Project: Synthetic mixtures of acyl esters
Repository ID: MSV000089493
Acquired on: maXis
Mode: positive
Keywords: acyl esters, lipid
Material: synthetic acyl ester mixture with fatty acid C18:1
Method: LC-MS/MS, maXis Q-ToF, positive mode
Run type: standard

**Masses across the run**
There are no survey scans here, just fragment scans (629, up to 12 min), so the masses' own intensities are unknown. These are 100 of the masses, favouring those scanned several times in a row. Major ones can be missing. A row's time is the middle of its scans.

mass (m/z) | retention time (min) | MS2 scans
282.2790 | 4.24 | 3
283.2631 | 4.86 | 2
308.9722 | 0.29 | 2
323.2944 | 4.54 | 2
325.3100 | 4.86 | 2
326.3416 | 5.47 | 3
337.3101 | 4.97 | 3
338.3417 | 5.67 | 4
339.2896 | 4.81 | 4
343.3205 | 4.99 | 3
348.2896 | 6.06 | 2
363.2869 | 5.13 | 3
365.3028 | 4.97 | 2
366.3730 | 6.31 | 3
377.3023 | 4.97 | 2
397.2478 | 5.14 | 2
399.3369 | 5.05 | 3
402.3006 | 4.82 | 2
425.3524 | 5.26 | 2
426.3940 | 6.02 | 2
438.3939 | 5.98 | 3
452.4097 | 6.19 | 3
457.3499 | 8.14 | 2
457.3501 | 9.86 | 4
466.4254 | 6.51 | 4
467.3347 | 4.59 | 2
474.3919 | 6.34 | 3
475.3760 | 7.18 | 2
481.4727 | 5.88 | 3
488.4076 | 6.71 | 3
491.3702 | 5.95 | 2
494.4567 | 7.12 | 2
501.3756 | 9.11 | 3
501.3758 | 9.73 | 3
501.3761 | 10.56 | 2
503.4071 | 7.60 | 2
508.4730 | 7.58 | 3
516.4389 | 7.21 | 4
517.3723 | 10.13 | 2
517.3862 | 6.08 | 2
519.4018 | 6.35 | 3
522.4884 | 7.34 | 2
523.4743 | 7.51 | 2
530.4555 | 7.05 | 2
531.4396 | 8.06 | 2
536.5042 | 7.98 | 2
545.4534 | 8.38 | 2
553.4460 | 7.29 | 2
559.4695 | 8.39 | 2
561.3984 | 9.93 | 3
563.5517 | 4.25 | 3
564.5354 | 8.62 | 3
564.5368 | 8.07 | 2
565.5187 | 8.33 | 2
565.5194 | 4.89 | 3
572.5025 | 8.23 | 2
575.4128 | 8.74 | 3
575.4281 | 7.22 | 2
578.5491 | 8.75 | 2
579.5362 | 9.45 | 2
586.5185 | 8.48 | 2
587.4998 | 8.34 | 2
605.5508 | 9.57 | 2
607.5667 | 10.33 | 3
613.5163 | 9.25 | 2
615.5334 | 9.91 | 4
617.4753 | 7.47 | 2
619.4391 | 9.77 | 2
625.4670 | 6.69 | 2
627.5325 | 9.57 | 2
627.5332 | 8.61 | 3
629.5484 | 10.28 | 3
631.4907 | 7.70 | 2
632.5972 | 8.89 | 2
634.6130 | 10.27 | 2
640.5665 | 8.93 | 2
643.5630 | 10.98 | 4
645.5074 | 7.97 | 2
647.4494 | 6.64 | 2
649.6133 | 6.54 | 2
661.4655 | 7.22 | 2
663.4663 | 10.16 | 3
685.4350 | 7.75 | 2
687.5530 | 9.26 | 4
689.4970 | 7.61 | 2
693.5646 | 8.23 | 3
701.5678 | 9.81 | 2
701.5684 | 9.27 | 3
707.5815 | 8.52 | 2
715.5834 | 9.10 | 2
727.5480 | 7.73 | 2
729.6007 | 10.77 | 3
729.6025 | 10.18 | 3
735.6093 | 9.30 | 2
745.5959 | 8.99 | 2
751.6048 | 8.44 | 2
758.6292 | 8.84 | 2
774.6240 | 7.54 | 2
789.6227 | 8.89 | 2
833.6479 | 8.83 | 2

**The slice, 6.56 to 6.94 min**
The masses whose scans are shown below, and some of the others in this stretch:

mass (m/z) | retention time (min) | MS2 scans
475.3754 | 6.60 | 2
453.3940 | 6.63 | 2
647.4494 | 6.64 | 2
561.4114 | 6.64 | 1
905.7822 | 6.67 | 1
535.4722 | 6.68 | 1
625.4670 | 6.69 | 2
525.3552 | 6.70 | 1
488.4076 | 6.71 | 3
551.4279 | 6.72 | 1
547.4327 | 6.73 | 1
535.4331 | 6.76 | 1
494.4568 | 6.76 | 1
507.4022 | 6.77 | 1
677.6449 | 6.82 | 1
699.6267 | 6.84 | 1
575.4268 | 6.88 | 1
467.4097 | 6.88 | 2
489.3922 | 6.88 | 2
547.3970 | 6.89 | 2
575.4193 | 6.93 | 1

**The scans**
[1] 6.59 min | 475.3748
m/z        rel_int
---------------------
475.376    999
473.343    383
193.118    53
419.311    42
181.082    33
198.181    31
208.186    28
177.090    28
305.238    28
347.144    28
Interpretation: Ion formula C28H52NaO4+; adduct and structure open. This ion alone may not settle the call.

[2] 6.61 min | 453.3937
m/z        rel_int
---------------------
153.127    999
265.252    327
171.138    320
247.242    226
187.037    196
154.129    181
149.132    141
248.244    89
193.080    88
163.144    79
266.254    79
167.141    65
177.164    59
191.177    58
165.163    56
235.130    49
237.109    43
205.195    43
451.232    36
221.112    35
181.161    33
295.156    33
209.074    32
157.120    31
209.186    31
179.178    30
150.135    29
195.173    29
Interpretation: Likely formula C28H52O4 ([M+H]+, ion C28H53O4+). (p = 0.95). Class: Fatty Acyls.
Peak assignments: 265.252 = C18H33O+ | 247.242 = C18H31+ | 205.195 = C15H25+ | 177.164 = C13H21+ | 171.138 = C10H19O2+ | 165.163 = C12H21+ | 153.127 = C10H17O+ | 149.132 = C11H17+

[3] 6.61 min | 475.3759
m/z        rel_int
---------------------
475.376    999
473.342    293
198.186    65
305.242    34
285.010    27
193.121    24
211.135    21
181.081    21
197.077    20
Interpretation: Appears at about the same time as scan 2, and together they fit one molecule, C28H52O4, as [M+H]+ there and [M+Na]+ here. So this ion is probably C28H52NaO4+.

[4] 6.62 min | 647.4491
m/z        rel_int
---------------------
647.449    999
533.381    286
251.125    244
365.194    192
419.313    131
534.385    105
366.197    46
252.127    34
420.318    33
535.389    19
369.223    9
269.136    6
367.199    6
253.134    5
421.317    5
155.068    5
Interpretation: Likely formula C36H64O8 ([M+Na]+, ion C36H64NaO8+). (p = 0.98).
Peak assignments: 647.449 = precursor | 251.125 = C12H20NaO4+

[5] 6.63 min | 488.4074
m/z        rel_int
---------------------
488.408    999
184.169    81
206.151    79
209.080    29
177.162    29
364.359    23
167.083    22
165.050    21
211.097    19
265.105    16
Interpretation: Likely formula C29H55NO3 ([M+Na]+, ion C29H55NNaO3+). This ion alone may not settle the call. (p = 0.80).
Peak assignments: 488.408 = precursor | 206.151 = C11H21NNaO+ | 184.169 = C11H22NO+

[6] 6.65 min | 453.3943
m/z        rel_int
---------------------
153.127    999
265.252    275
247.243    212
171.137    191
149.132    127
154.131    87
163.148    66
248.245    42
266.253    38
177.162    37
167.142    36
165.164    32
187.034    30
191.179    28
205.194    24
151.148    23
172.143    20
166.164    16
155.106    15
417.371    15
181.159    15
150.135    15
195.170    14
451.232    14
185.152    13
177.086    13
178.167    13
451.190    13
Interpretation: Likely formula C28H52O4 ([M+H]+, ion C28H53O4+). (p = 0.97).
Peak assignments: 265.252 = C18H33O+ | 171.137 = C10H19O2+ | 163.148 = C12H19+ | 153.127 = C10H17O+ | 149.132 = C11H17+

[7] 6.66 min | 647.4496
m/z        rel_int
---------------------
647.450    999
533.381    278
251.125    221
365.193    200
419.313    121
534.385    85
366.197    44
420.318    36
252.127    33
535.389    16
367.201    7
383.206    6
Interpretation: Likely formula C36H64O8 ([M+Na]+, ion C36H64NaO8+). (p = 0.98).
Peak assignments: 647.450 = precursor | 419.313 = C24H44NaO4+ | 365.193 = C18H30NaO6+ | 251.125 = C12H20NaO4+

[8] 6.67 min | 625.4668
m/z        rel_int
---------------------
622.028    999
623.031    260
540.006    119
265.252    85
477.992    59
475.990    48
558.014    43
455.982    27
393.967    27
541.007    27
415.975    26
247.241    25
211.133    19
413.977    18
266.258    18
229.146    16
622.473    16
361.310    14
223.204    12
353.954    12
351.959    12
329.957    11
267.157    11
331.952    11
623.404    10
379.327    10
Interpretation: Comes out with scan 4, and together they fit one molecule, C36H64O8, as [M+Na]+ there and [M+H]+ here. The ion is then C36H65O8+.

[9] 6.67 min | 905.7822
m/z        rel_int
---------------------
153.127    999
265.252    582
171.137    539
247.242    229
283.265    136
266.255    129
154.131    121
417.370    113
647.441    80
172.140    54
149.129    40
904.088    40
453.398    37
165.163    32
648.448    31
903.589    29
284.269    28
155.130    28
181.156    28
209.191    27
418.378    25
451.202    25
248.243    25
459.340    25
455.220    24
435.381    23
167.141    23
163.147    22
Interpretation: Elutes with scan 2, and together they fit one molecule, C28H52O4, as [M+H]+ there and [2M+H]+ here. Tentatively 3-hydroxy undecanoic acid-C17:1, CCCCCCC=CCCCCCCCCC(=O)OC(CCCCCCCC)CC(=O)O or a related isomer (C28H52O4, [2M+H]+). This ion alone may not settle the call. (p = 0.69).
Peak assignments: 417.370 = C28H49O2+ | 265.252 = C18H33O+ | 247.242 = C18H31+ | 171.137 = C10H19O2+ | 153.127 = C10H17O+

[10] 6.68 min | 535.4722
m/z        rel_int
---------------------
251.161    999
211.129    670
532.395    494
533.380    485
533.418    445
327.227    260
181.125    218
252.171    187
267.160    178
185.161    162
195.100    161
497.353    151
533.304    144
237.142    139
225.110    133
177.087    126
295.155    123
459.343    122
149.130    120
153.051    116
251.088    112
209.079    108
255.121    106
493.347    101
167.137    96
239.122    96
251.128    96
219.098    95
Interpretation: Ion formula C34H63O4+; adduct and structure open. A better scan would help confirm this. Some main peaks are unassigned, so the spectrum may be mixed.

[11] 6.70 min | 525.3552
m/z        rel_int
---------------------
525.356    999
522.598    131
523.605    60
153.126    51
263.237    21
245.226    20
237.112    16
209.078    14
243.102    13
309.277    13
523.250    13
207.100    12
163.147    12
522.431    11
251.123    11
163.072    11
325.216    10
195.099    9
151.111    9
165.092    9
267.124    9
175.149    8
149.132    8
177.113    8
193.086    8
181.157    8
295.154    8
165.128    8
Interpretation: Fragments with one fitting formula: 151.111 C10H15O+, 149.132 C11H17+. No confident formula. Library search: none.

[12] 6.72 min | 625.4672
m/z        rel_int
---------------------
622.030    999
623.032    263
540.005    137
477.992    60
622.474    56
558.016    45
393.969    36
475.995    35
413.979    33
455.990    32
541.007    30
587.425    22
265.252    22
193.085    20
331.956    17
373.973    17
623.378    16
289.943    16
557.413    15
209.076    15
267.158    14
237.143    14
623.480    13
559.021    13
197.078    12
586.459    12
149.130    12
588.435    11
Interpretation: Elutes with scan 4, and the two masses fit one molecule, C36H64O8, as [M+Na]+ there and [M+H]+ here. That would make the ion C36H65O8+.

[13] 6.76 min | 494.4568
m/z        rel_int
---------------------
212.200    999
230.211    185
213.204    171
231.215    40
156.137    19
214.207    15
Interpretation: Ion formula C31H60NO3+; adduct and structure open. (p = 0.99).
Peak assignments: 230.211 = C13H28NO2+ | 212.200 = C13H26NO+

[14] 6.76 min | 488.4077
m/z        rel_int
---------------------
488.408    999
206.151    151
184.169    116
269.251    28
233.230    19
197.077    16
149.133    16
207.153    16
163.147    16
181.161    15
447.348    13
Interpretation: A weak lead: Cer 29:2;O2, C29H55NO3, [M+Na]+. (p = 0.59).
Peak assignments: 488.408 = precursor | 206.151 = C11H21NNaO+ | 184.169 = C11H22NO+ | 163.147 = C12H19+ | 149.133 = C11H17+

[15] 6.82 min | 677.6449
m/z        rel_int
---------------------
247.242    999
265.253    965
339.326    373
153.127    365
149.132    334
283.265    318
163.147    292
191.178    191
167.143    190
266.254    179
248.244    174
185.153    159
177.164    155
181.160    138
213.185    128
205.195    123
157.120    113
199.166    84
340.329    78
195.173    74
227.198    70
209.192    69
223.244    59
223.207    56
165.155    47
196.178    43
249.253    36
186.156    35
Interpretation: Ion formula C44H85O4+; adduct and structure open. (p = 0.97).
Peak assignments: 339.326 = C22H43O2+ | 247.242 = C18H31+ | 213.185 = C13H25O2+ | 205.195 = C15H25+ | 191.178 = C14H23+ | 185.153 = C11H21O2+ | 177.164 = C13H21+ | 167.143 = C11H19O+ | 153.127 = C10H17O+ | 149.132 = C11H17+

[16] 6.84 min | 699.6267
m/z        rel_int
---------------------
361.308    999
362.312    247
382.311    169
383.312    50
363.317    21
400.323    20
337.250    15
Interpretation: Ion formula C44H84NaO4+; adduct and structure open. This ion alone may not settle the call. (p = 0.95).
Peak assignments: 361.308 = C22H42NaO2+

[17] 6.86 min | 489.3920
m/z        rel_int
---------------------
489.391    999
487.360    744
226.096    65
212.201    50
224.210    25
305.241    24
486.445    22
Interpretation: Ion formula C29H54NaO4+; adduct and structure open. This ion alone may not settle the call.

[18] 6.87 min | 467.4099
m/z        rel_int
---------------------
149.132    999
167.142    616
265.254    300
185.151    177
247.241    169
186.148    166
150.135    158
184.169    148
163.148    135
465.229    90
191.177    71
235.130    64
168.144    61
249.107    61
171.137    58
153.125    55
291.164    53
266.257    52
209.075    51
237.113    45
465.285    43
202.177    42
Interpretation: Lipid *OC(CCCCCCCC)CC(=O)O with * = one 18:1 acyl chain (C29H54O4, [M+H]+), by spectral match. Double-bond position and branching are not determined.
Peak assignments: 247.241 = C18H31+ | 167.142 = C11H19O+ | 163.148 = C12H19+ | 149.132 = C11H17+

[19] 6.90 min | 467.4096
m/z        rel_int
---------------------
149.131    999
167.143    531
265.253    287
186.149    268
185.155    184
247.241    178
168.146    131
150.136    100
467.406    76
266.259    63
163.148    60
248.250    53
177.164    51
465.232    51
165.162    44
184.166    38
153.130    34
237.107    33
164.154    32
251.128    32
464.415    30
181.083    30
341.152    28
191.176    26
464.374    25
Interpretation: *OC(CCCCCCCC)CC(=O)O with * = one 18:1 acyl chain, C29H54O4, [M+H]+ (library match).
Peak assignments: 467.406 = precursor | 265.253 = C18H33O+ | 247.241 = C18H31+ | 177.164 = C13H21+ | 167.143 = C11H19O+ | 163.148 = C12H19+ | 149.131 = C11H17+

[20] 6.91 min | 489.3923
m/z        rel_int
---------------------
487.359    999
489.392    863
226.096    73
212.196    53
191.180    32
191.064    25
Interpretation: Comes out with scan 18, and the two masses fit one molecule, C29H54O4, as [M+H]+ there and [M+Na]+ here. So this ion is probably C29H54NaO4+.

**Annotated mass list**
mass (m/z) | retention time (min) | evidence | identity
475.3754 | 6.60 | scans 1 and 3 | probably C28H52NaO4+
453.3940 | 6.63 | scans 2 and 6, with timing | probably [M+H]+ of the molecule that gives 905.7822 (tentatively 3-hydroxy undecanoic acid-C17:1 or an isomer)
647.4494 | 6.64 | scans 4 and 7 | probably C36H64O8 [M+Na]+
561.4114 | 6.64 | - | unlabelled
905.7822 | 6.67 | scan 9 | tentatively 3-hydroxy undecanoic acid-C17:1 or an isomer, C28H52O4 [2M+H]+
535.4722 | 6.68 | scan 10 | probably C34H63O4+ (the spectrum may be mixed)
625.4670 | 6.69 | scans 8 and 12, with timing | probably [M+H]+ of the molecule that gives 647.4494 (C36H64O8)
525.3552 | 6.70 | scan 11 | unlabelled
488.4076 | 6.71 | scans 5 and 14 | tentatively Cer 29:2;O2, C29H55NO3 [M+Na]+
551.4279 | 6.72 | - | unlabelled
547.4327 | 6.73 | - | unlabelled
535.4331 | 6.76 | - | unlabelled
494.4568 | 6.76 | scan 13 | C31H60NO3+
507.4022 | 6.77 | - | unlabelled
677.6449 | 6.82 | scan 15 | C44H85O4+
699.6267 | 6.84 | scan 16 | probably C44H84NaO4+
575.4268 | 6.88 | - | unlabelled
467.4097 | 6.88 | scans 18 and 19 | probably C29H54O4 [M+H]+
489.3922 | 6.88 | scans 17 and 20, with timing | probably [M+Na]+ of the molecule that gives 467.4097 (C29H54O4)
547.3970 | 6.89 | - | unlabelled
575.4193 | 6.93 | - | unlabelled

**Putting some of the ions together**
- At 6.64 min, 2 masses probably come from one molecule, C36H64O8: 647.4494 [M+Na]+ and 625.4670 [M+H]+.
- At 6.67 min, 2 masses probably come from one molecule, tentatively 3-hydroxy undecanoic acid-C17:1 or an isomer (C28H52O4): 905.7822 [2M+H]+ and 453.3940 [M+H]+.
- At 6.88 min, 2 masses probably come from one molecule, C29H54O4: 467.4097 [M+H]+ and 489.3922 [M+Na]+.